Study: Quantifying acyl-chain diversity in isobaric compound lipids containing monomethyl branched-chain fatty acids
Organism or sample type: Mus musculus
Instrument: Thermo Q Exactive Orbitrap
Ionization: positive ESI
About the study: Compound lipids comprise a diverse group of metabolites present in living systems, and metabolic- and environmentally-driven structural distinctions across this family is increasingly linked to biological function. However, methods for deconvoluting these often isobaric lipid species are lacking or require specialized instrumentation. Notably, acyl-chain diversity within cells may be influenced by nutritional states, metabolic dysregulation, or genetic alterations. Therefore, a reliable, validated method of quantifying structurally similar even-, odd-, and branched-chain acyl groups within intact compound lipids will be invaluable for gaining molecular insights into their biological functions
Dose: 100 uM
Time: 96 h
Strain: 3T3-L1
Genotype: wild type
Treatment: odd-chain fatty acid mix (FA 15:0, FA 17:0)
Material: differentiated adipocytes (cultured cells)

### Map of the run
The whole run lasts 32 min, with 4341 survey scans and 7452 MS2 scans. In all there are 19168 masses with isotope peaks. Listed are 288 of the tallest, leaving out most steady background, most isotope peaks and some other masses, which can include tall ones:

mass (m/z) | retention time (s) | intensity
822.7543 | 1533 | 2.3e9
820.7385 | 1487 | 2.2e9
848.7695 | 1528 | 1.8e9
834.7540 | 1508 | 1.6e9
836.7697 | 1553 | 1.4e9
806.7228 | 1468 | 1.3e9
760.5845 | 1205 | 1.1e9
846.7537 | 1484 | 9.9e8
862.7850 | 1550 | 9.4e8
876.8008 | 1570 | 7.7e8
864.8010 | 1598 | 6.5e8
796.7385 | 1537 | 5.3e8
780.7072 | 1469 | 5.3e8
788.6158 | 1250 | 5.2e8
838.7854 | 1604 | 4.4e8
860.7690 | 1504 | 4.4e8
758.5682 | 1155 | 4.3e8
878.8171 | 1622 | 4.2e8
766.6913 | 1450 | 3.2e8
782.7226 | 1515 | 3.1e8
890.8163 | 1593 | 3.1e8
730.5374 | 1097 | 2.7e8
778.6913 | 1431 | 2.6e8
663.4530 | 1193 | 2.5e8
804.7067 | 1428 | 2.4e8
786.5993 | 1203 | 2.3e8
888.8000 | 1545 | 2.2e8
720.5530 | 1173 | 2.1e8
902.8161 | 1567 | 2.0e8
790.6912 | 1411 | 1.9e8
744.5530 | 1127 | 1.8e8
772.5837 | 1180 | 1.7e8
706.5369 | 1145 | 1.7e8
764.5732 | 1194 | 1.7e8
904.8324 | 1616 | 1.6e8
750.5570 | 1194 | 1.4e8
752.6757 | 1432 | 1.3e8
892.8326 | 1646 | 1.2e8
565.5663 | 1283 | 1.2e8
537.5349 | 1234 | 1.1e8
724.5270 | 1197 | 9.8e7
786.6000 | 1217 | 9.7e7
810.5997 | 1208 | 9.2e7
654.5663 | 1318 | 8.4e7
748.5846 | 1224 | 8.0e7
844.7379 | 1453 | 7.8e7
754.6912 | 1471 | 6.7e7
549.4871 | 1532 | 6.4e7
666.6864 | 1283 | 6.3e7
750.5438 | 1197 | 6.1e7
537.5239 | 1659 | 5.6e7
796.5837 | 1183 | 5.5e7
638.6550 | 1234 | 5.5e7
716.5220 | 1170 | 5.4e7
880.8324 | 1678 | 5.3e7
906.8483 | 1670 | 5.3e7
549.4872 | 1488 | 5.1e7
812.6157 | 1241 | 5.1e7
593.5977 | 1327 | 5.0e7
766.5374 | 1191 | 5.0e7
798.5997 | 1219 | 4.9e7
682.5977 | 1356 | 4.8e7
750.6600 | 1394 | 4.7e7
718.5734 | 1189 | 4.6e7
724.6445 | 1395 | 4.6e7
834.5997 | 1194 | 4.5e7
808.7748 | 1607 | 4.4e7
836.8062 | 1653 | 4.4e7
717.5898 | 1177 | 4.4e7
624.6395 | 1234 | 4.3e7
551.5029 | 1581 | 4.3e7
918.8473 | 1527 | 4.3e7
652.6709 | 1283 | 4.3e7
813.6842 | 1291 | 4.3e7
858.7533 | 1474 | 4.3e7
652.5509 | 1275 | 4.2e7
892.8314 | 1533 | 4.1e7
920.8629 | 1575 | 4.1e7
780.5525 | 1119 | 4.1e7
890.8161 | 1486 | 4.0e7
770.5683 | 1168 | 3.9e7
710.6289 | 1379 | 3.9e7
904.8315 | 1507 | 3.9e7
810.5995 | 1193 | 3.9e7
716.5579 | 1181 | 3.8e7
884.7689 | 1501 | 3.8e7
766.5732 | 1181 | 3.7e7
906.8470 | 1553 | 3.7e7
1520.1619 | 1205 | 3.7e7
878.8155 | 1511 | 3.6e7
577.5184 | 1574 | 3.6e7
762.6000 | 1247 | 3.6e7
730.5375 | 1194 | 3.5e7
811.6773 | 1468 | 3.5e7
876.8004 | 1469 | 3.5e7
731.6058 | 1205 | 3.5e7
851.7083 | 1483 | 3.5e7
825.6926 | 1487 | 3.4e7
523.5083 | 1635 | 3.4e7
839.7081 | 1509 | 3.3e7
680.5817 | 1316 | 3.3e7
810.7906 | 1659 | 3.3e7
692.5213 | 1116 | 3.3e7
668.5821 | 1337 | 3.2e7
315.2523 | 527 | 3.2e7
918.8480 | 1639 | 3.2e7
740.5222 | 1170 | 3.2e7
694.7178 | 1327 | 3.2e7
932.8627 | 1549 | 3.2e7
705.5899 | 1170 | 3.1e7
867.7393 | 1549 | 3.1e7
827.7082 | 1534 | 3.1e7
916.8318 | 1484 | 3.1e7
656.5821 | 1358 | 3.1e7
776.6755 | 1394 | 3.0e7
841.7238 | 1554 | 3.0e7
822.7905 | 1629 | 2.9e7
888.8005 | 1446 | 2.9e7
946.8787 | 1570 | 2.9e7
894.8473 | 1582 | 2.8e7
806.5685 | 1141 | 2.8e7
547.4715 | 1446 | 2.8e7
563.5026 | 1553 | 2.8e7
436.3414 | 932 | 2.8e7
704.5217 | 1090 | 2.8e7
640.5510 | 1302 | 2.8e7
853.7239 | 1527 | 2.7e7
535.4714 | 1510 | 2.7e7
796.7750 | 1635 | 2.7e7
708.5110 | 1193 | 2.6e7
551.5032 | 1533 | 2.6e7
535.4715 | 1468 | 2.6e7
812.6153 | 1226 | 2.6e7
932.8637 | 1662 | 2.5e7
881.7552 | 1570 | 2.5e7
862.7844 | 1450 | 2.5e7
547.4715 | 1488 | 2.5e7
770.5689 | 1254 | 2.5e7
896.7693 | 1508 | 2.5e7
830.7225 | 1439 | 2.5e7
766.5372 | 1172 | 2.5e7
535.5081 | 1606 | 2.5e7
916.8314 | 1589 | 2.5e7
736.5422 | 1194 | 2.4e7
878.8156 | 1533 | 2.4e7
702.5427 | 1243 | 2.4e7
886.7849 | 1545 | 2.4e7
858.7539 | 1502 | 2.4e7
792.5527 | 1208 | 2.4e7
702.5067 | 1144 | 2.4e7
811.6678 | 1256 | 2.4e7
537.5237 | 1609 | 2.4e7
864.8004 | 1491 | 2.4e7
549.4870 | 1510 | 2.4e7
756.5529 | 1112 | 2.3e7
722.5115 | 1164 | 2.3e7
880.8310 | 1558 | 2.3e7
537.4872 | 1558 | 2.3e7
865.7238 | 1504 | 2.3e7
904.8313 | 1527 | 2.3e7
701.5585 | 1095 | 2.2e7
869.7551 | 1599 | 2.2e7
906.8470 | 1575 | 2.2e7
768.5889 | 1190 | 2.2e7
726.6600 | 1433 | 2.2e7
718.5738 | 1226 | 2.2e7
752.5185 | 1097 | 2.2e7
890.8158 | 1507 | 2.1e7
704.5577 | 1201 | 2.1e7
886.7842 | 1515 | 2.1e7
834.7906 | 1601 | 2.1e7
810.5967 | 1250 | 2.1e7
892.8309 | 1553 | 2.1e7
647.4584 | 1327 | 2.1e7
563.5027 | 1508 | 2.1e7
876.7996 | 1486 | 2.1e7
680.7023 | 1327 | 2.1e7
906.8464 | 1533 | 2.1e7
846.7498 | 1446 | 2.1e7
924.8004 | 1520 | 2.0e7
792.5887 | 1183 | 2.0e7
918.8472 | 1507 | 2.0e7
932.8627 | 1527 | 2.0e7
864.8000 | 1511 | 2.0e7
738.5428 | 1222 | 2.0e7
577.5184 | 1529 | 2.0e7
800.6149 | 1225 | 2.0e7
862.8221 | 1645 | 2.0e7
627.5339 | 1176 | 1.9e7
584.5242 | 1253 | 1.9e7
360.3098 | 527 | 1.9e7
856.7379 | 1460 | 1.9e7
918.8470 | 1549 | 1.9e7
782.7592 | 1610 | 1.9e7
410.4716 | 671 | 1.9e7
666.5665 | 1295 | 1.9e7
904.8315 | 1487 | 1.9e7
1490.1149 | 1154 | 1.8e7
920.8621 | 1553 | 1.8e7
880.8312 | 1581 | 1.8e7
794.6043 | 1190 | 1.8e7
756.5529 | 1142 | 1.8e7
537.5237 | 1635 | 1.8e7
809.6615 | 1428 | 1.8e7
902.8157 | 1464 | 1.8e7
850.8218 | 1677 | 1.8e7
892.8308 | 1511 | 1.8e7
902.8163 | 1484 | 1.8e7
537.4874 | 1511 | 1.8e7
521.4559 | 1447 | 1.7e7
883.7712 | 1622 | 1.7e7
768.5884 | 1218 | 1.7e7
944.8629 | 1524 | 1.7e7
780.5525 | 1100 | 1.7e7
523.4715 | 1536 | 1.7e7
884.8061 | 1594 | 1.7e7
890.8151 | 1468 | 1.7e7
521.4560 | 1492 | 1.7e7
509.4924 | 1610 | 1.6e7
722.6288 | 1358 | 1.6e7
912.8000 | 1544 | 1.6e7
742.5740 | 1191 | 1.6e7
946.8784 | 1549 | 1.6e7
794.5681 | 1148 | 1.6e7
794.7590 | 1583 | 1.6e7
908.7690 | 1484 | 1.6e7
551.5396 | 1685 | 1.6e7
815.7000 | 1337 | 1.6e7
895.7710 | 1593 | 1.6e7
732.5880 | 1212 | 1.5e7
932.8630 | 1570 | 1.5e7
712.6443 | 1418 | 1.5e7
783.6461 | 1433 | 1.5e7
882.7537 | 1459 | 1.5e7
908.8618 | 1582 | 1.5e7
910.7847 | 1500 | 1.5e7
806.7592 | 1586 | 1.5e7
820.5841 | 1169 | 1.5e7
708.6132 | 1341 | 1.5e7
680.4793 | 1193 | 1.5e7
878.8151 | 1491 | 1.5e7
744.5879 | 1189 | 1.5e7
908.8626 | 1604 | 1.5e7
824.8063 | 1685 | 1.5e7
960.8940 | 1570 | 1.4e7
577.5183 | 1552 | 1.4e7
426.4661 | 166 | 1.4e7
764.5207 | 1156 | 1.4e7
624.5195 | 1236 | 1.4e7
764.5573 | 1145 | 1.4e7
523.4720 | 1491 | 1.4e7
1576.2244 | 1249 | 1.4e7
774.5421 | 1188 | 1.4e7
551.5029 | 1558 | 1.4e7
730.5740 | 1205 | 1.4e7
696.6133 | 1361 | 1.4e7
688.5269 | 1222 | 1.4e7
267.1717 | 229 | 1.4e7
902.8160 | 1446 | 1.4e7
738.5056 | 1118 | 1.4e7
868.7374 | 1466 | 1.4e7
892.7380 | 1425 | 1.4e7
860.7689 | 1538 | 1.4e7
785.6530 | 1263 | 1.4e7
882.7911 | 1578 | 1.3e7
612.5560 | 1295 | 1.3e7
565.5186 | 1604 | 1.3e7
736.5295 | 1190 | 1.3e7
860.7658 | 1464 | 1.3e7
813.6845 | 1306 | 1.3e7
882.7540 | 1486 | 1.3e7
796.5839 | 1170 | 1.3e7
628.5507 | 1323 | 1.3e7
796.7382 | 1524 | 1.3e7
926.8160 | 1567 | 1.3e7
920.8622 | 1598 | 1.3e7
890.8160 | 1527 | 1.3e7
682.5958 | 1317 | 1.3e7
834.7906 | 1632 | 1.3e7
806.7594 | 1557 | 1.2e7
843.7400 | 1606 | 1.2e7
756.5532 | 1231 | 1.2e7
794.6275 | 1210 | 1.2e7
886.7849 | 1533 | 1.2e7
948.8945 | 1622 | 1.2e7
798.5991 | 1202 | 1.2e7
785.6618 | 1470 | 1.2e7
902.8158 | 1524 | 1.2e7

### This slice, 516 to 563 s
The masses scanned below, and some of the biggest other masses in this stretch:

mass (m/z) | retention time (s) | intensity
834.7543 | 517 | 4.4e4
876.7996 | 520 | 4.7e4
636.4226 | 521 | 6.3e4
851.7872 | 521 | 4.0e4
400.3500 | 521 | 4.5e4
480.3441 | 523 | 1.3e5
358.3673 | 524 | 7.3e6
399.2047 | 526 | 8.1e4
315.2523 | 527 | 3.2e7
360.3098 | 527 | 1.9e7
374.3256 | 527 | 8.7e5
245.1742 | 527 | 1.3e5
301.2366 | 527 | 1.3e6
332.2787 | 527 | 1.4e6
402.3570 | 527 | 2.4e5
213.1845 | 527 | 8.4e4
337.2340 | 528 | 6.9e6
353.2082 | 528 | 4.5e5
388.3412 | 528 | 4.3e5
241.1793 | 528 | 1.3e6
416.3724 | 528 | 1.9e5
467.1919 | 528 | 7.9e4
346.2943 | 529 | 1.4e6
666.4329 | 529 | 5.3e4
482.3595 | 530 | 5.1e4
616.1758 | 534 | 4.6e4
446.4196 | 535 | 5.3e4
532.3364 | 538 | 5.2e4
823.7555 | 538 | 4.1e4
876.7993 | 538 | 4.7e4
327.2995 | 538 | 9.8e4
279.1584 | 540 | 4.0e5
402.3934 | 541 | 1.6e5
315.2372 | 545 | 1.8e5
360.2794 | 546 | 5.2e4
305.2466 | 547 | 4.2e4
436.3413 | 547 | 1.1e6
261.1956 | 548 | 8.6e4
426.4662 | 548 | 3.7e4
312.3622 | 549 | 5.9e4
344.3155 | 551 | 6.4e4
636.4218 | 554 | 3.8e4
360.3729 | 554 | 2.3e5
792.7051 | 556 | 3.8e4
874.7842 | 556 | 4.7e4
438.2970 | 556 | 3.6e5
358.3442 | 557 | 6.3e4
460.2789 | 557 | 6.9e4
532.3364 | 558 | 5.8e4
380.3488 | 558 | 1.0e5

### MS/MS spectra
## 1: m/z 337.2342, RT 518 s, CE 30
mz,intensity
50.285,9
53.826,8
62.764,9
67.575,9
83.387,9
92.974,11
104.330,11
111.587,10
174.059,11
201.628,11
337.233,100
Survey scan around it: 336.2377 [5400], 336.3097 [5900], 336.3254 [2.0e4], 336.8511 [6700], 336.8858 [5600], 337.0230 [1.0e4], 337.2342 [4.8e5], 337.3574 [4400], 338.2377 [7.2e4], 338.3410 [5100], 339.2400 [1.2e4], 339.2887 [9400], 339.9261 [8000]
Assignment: Composition C18H34NaO4+; not identified further. This ion alone may not settle the call.

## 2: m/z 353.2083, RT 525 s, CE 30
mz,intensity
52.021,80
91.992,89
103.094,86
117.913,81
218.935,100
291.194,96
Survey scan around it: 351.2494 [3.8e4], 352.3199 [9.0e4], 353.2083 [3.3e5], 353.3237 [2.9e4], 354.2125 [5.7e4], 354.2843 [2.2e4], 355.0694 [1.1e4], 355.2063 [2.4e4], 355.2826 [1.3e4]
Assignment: Appears at about the same time as scan 1, and the two masses fit one molecule, C18H34O4, as [M+Na]+ there and [M+K]+ here. The ion is then C18H34KO4+.

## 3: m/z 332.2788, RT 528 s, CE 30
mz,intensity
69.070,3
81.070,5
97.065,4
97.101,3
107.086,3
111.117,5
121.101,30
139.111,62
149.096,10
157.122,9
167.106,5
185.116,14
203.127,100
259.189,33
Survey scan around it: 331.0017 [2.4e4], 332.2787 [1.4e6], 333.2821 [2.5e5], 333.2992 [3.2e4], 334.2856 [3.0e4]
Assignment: Elutes with scan 1, and together they fit one molecule, C18H34O4, as [M+Na]+ there and [M+NH4]+ here. Best structure, with high confidence: Dibutyl sebacate, CCCCOC(=O)CCCCCCCCC(=O)OCCCC (C18H34O4, [M+NH4]+). Likely class: Fatty Acyls.
Peak assignments: 81.070 C6H9+; 111.117 C8H15+; 121.101 C9H13+; 139.111 C9H15O+; 149.096 C10H13O+; 157.122 C9H17O2+ from *CCCCC(=O)OCCCC; 167.106 C10H15O2+; 203.127 C10H19O4+; 259.189 C14H27O4+ from *OC(=O)CCCCCCCCC(=O)OCCCC
Chance of each structure for C18H34O4 [M+NH4]+: Dibutyl sebacate, CCCCOC(=O)CCCCCCCCC(=O)OCCCC 93%; none of these 7%

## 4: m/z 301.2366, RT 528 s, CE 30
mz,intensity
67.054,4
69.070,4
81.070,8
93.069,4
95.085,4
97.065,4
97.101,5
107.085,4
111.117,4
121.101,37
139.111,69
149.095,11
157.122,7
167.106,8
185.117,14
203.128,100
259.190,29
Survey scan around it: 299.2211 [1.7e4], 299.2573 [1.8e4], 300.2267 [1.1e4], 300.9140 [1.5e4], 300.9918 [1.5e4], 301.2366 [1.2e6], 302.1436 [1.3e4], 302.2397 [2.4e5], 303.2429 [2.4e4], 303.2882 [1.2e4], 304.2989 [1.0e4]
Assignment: C17H33O4+; most likely C17H32O4 as [M+H]+. No structure assigned. Likely class: Fatty Acyls.
Peak assignments: 67.054 C5H7+; 81.070 C6H9+; 97.065 C6H9O+; 97.101 C7H13+; 107.085 C8H11+; 111.117 C8H15+; 121.101 C9H13+; 139.111 C9H15O+; 149.095 C10H13O+; 157.122 C9H17O2+; 185.117 C10H17O3+; 203.128 C10H19O4+ loss of C7H14; 259.190 C14H27O4+ loss of C3H6
Chance of each structure for C17H32O4 [M+H]+: 10-O-butyl 1-O-propyl decanedioate, CCCCOC(=O)CCCCCCCCC(=O)OCCC 23%; 10-O-(2-methylpropyl) 1-O-propyl decanedioate, CCCOC(=O)CCCCCCCCC(=O)OCC(C)C 3%; none of these 74%

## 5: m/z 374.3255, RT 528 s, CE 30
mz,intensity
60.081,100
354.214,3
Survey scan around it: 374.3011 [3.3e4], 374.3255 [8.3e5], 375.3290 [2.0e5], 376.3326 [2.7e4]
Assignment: Tentative composition C21H44NO4+.
Peak assignments: 60.081 C3H10N+

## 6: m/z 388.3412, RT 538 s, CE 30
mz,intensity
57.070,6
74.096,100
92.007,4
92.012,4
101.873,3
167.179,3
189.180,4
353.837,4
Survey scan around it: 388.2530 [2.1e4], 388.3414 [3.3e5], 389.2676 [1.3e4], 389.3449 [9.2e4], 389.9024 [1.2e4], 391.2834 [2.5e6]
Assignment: Tentative composition C22H46NO4+. This scan alone may not settle the call.
Peak assignments: 57.070 C4H9+; 74.096 C4H12N+

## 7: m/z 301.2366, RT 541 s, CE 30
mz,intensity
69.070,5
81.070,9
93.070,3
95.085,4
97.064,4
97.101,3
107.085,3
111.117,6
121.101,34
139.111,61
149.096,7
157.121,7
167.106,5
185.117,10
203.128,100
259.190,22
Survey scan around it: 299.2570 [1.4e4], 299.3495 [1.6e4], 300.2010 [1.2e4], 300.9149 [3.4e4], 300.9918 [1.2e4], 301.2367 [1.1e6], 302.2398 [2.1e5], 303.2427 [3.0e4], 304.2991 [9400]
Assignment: C17H33O4+; most likely C17H32O4 as [M+H]+. No structure assigned. Likely class: Fatty Acyls.
Peak assignments: 69.070 C5H9+; 81.070 C6H9+; 95.085 C7H11+; 97.064 C6H9O+; 111.117 C8H15+; 121.101 C9H13+; 139.111 C9H15O+; 149.096 C10H13O+; 157.121 C9H17O2+; 185.117 C10H17O3+; 203.128 C10H19O4+ loss of C7H14; 259.190 C14H27O4+ loss of C3H6
Chance of each structure for C17H32O4 [M+H]+: 10-O-butyl 1-O-propyl decanedioate, CCCCOC(=O)CCCCCCCCC(=O)OCCC 23%; 10-O-(2-methylpropyl) 1-O-propyl decanedioate, CCCOC(=O)CCCCCCCCC(=O)OCC(C)C 3%; none of these 74%

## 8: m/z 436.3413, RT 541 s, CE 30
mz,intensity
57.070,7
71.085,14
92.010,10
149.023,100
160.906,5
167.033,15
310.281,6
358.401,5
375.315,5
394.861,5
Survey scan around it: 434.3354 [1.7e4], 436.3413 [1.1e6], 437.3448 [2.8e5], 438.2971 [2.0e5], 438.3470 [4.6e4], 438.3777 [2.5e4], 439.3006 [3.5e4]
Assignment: C26H46NO4+; most likely C26H42O4 as [M+NH4]+. No structure assigned. Likely class: Benzene and substituted derivatives.
Peak assignments: 57.070 C4H9+; 71.085 C5H11+; 149.023 C8H5O3+; 167.033 C8H7O4+
Chance of each structure for C26H42O4 [M+NH4]+: Dinonyl phthalate, CCCCCCCCCOC(=O)c1ccccc1C(=O)OCCCCCCCCC 11%; Octyl decyl phthalate, CCCCCCCCCCOC(=O)c1ccccc1C(=O)OCCCCCCCC 5%; 1-O-heptyl 2-O-undecyl benzene-1,2-dicarboxylate, CCCCCCCCCCCOC(=O)c1ccccc1C(=O)OCCCCCCC 4%; bis(2-ethylheptyl) benzene-1,2-dicarboxylate, CCCCCC(CC)COC(=O)c1ccccc1C(=O)OCC(CC)CCCCC 3%; none of these 77%

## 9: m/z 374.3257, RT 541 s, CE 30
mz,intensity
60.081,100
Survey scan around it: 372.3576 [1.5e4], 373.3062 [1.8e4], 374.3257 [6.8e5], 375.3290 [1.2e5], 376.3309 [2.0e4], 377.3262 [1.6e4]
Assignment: Tentative composition C21H44NO4+.
Peak assignments: 60.081 C3H10N+

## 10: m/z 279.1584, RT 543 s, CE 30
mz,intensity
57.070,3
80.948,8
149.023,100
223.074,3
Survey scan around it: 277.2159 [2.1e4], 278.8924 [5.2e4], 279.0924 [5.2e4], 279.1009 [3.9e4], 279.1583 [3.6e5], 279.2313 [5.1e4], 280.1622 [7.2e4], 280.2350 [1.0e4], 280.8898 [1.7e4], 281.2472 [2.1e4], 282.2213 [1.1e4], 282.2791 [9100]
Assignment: C16H23O4+; most likely C16H22O4 as [M+H]+. No structure assigned. Likely class: Benzene and substituted derivatives.
Peak assignments: 149.023 C8H5O3+

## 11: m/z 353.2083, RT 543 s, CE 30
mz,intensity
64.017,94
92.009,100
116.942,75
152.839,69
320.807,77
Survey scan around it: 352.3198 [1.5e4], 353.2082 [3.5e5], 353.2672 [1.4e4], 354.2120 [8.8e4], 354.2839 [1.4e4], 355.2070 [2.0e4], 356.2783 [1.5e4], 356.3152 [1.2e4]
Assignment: This mass peaks at the same time as that of scan 3, and together they fit one molecule, C18H34O4, as [M+NH4]+ there and [M+K]+ here. So this ion is probably C18H34KO4+.

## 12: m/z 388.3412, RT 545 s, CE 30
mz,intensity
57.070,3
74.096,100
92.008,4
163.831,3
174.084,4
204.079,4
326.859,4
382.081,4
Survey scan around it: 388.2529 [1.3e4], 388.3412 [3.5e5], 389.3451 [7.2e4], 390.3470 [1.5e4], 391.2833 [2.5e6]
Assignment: Tentative composition C22H46NO4+. This scan alone may not settle the call.
Peak assignments: 74.096 C4H12N+

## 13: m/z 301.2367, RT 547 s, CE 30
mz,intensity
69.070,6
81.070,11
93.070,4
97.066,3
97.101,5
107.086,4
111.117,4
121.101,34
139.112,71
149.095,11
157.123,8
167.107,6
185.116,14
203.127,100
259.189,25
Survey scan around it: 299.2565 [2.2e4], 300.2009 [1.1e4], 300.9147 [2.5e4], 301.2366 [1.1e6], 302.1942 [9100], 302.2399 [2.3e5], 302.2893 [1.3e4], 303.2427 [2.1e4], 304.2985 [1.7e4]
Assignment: C17H33O4+; most likely C17H32O4 as [M+H]+. No structure assigned. Likely class: Fatty Acyls.
Peak assignments: 69.070 C5H9+; 81.070 C6H9+; 97.101 C7H13+; 111.117 C8H15+; 121.101 C9H13+; 139.112 C9H15O+; 149.095 C10H13O+; 185.116 C10H17O3+; 203.127 C10H19O4+ loss of C7H14; 259.189 C14H27O4+ loss of C3H6
Chance of each structure for C17H32O4 [M+H]+: 10-O-butyl 1-O-propyl decanedioate, CCCCOC(=O)CCCCCCCCC(=O)OCCC 23%; 10-O-(2-methylpropyl) 1-O-propyl decanedioate, CCCOC(=O)CCCCCCCCC(=O)OCC(C)C 3%; none of these 74%

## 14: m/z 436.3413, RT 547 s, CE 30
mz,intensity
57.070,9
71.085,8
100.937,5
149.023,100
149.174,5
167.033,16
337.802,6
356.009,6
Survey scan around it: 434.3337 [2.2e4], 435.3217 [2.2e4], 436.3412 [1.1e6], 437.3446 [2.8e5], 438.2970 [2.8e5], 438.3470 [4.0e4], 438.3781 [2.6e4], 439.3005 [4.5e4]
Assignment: C26H46NO4+; most likely C26H42O4 as [M+NH4]+. No structure assigned. Likely class: Benzene and substituted derivatives.
Peak assignments: 57.070 C4H9+; 71.085 C5H11+; 149.023 C8H5O3+; 167.033 C8H7O4+
Chance of each structure for C26H42O4 [M+NH4]+: Dinonyl phthalate, CCCCCCCCCOC(=O)c1ccccc1C(=O)OCCCCCCCCC 11%; Octyl decyl phthalate, CCCCCCCCCCOC(=O)c1ccccc1C(=O)OCCCCCCCC 5%; 1-O-heptyl 2-O-undecyl benzene-1,2-dicarboxylate, CCCCCCCCCCCOC(=O)c1ccccc1C(=O)OCCCCCCC 4%; bis(2-ethylheptyl) benzene-1,2-dicarboxylate, CCCCCC(CC)COC(=O)c1ccccc1C(=O)OCC(CC)CCCCC 3%; none of these 77%

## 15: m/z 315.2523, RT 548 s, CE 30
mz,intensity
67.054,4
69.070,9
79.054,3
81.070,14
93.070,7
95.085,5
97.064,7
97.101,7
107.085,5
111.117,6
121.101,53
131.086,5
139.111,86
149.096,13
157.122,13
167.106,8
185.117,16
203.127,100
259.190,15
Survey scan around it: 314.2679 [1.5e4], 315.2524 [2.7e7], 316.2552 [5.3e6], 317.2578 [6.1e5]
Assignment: This mass peaks at the same time as that of scan 3, and the two masses fit one molecule, C18H34O4, as [M+NH4]+ there and [M+H]+ here. Putatively Dibutyl sebacate (C18H34O4, [M+H]+): CCCCOC(=O)CCCCCCCCC(=O)OCCCC.
Peak assignments: 67.054 C5H7+; 69.070 C5H9+; 79.054 C6H7+; 81.070 C6H9+; 93.070 C7H9+; 95.085 C7H11+; 97.064 C6H9O+; 97.101 C7H13+; 107.085 C8H11+; 111.117 C8H15+; 121.101 C9H13+; 131.086 C10H11+; 139.111 C9H15O+; 149.096 C10H13O+; 157.122 C9H17O2+ from *CCCCC(=O)OCCCC; 167.106 C10H15O2+; 185.117 C10H17O3+; 203.127 C10H19O4+; 259.190 C14H27O4+ from *OC(=O)CCCCCCCCC(=O)OCCCC

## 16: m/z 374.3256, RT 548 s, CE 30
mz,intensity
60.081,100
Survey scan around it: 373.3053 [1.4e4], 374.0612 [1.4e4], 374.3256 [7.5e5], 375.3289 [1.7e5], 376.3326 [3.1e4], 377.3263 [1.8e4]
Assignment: Tentative composition C21H44NO4+.
Peak assignments: 60.081 C3H10N+

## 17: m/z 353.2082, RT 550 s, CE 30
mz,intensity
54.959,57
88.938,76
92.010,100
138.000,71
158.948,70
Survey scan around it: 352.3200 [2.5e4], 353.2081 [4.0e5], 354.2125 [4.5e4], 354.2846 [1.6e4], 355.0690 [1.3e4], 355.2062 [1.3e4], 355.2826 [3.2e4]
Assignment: This mass peaks at the same time as that of scan 3, and the two masses fit one molecule, C18H34O4, as [M+NH4]+ there and [M+K]+ here. So this ion is probably C18H34KO4+.

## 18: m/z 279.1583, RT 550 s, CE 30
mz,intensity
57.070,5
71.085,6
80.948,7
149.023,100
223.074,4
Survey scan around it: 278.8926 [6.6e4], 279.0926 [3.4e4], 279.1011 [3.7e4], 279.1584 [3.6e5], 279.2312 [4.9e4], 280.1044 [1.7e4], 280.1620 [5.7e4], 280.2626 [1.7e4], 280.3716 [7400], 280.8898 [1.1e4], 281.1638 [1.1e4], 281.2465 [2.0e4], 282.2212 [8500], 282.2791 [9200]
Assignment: C16H23O4+; most likely C16H22O4 as [M+H]+. No structure assigned. Likely class: Benzene and substituted derivatives.
Peak assignments: 57.070 C4H9+; 71.085 C5H11+; 149.023 C8H5O3+

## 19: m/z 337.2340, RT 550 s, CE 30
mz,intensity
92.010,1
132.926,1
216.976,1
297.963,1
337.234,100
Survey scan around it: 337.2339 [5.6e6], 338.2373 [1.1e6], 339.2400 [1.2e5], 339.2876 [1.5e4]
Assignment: This mass peaks at the same time as that of scan 3, and the two masses fit one molecule, C18H34O4, as [M+NH4]+ there and [M+Na]+ here. That would make the ion C18H34NaO4+.

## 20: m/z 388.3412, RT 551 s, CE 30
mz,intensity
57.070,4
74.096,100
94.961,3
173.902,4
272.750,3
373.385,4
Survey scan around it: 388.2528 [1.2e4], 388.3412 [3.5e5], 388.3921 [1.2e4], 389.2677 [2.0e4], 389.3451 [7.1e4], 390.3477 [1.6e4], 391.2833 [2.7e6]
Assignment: Tentative composition C22H46NO4+.
Peak assignments: 74.096 C4H12N+

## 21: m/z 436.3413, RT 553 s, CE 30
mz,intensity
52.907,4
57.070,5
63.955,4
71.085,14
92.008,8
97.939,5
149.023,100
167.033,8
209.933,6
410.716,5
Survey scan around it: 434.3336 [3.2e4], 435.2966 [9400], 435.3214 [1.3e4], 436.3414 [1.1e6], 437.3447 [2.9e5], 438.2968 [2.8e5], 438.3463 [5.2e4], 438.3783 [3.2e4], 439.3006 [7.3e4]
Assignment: C26H46NO4+; most likely C26H42O4 as [M+NH4]+. No structure assigned. Likely class: Benzene and substituted derivatives.
Peak assignments: 57.070 C4H9+; 71.085 C5H11+; 149.023 C8H5O3+; 167.033 C8H7O4+
Chance of each structure for C26H42O4 [M+NH4]+: Dinonyl phthalate, CCCCCCCCCOC(=O)c1ccccc1C(=O)OCCCCCCCCC 11%; Octyl decyl phthalate, CCCCCCCCCCOC(=O)c1ccccc1C(=O)OCCCCCCCC 5%; 1-O-heptyl 2-O-undecyl benzene-1,2-dicarboxylate, CCCCCCCCCCCOC(=O)c1ccccc1C(=O)OCCCCCCC 4%; bis(2-ethylheptyl) benzene-1,2-dicarboxylate, CCCCCC(CC)COC(=O)c1ccccc1C(=O)OCC(CC)CCCCC 3%; none of these 77%

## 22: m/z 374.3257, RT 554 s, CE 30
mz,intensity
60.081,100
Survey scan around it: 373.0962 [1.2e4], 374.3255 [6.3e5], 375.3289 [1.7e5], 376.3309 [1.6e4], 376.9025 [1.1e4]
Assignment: Tentative composition C21H44NO4+.
Peak assignments: 60.081 C3H10N+

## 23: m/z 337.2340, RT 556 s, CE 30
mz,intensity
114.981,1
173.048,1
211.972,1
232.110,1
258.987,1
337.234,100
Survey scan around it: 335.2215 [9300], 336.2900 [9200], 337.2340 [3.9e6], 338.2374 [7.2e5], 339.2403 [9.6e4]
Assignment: This mass peaks at the same time as that of scan 3, and the two masses fit one molecule, C18H34O4, as [M+NH4]+ there and [M+Na]+ here. So this ion is probably C18H34NaO4+.

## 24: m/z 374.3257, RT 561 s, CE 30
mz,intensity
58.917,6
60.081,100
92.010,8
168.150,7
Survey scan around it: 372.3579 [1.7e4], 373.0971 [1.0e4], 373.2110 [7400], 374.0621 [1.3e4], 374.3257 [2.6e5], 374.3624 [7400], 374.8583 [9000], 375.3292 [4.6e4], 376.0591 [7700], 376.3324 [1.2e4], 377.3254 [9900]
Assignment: Tentative composition C21H44NO4+.
Peak assignments: 60.081 C3H10N+

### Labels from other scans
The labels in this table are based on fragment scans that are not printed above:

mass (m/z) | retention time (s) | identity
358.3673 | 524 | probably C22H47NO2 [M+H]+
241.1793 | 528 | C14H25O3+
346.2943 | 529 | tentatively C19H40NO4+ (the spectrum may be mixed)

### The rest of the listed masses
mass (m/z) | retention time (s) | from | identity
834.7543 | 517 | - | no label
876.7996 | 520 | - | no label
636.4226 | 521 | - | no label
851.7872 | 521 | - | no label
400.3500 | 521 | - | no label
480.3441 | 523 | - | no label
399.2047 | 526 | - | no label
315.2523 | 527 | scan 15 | putatively Dibutyl sebacate, C18H34O4 [M+H]+, usually a lab contaminant
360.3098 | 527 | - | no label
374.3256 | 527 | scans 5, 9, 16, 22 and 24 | tentatively C21H44NO4+
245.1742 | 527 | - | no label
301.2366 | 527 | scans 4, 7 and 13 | probably C17H32O4 [M+H]+
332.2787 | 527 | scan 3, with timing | probably [M+NH4]+ of the molecule that gives 315.2523 (putatively Dibutyl sebacate), usually a lab contaminant
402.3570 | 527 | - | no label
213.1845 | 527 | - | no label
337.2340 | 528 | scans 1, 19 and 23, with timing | probably [M+Na]+ of the molecule that gives 315.2523 (putatively Dibutyl sebacate), usually a lab contaminant
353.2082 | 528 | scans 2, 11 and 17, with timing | probably [M+K]+ of the molecule that gives 315.2523 (putatively Dibutyl sebacate), usually a lab contaminant
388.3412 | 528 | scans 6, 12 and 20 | tentatively C22H46NO4+
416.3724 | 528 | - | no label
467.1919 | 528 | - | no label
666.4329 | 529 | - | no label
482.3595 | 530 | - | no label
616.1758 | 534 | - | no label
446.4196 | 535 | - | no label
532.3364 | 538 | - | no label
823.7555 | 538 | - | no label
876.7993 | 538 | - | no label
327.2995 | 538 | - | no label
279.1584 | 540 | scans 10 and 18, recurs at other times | probably C16H22O4 [M+H]+ (perhaps background, or a peak's tail)
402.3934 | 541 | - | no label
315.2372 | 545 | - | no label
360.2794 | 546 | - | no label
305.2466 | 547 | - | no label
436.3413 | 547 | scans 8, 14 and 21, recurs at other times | probably C26H42O4 [M+NH4]+ (perhaps background, or a peak's tail)
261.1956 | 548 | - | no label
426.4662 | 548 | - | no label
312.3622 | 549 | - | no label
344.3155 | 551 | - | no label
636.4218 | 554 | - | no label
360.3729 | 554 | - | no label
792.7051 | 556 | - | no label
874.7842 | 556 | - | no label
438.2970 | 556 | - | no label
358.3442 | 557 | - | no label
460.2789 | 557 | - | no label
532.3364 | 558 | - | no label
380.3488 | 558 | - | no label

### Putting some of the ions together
- At 527 s, 4 masses probably come from one molecule, putatively Dibutyl sebacate (C18H34O4), usually a lab contaminant: 315.2523 [M+H]+, 337.2340 [M+Na]+, 332.2787 [M+NH4]+ and 353.2082 [M+K]+.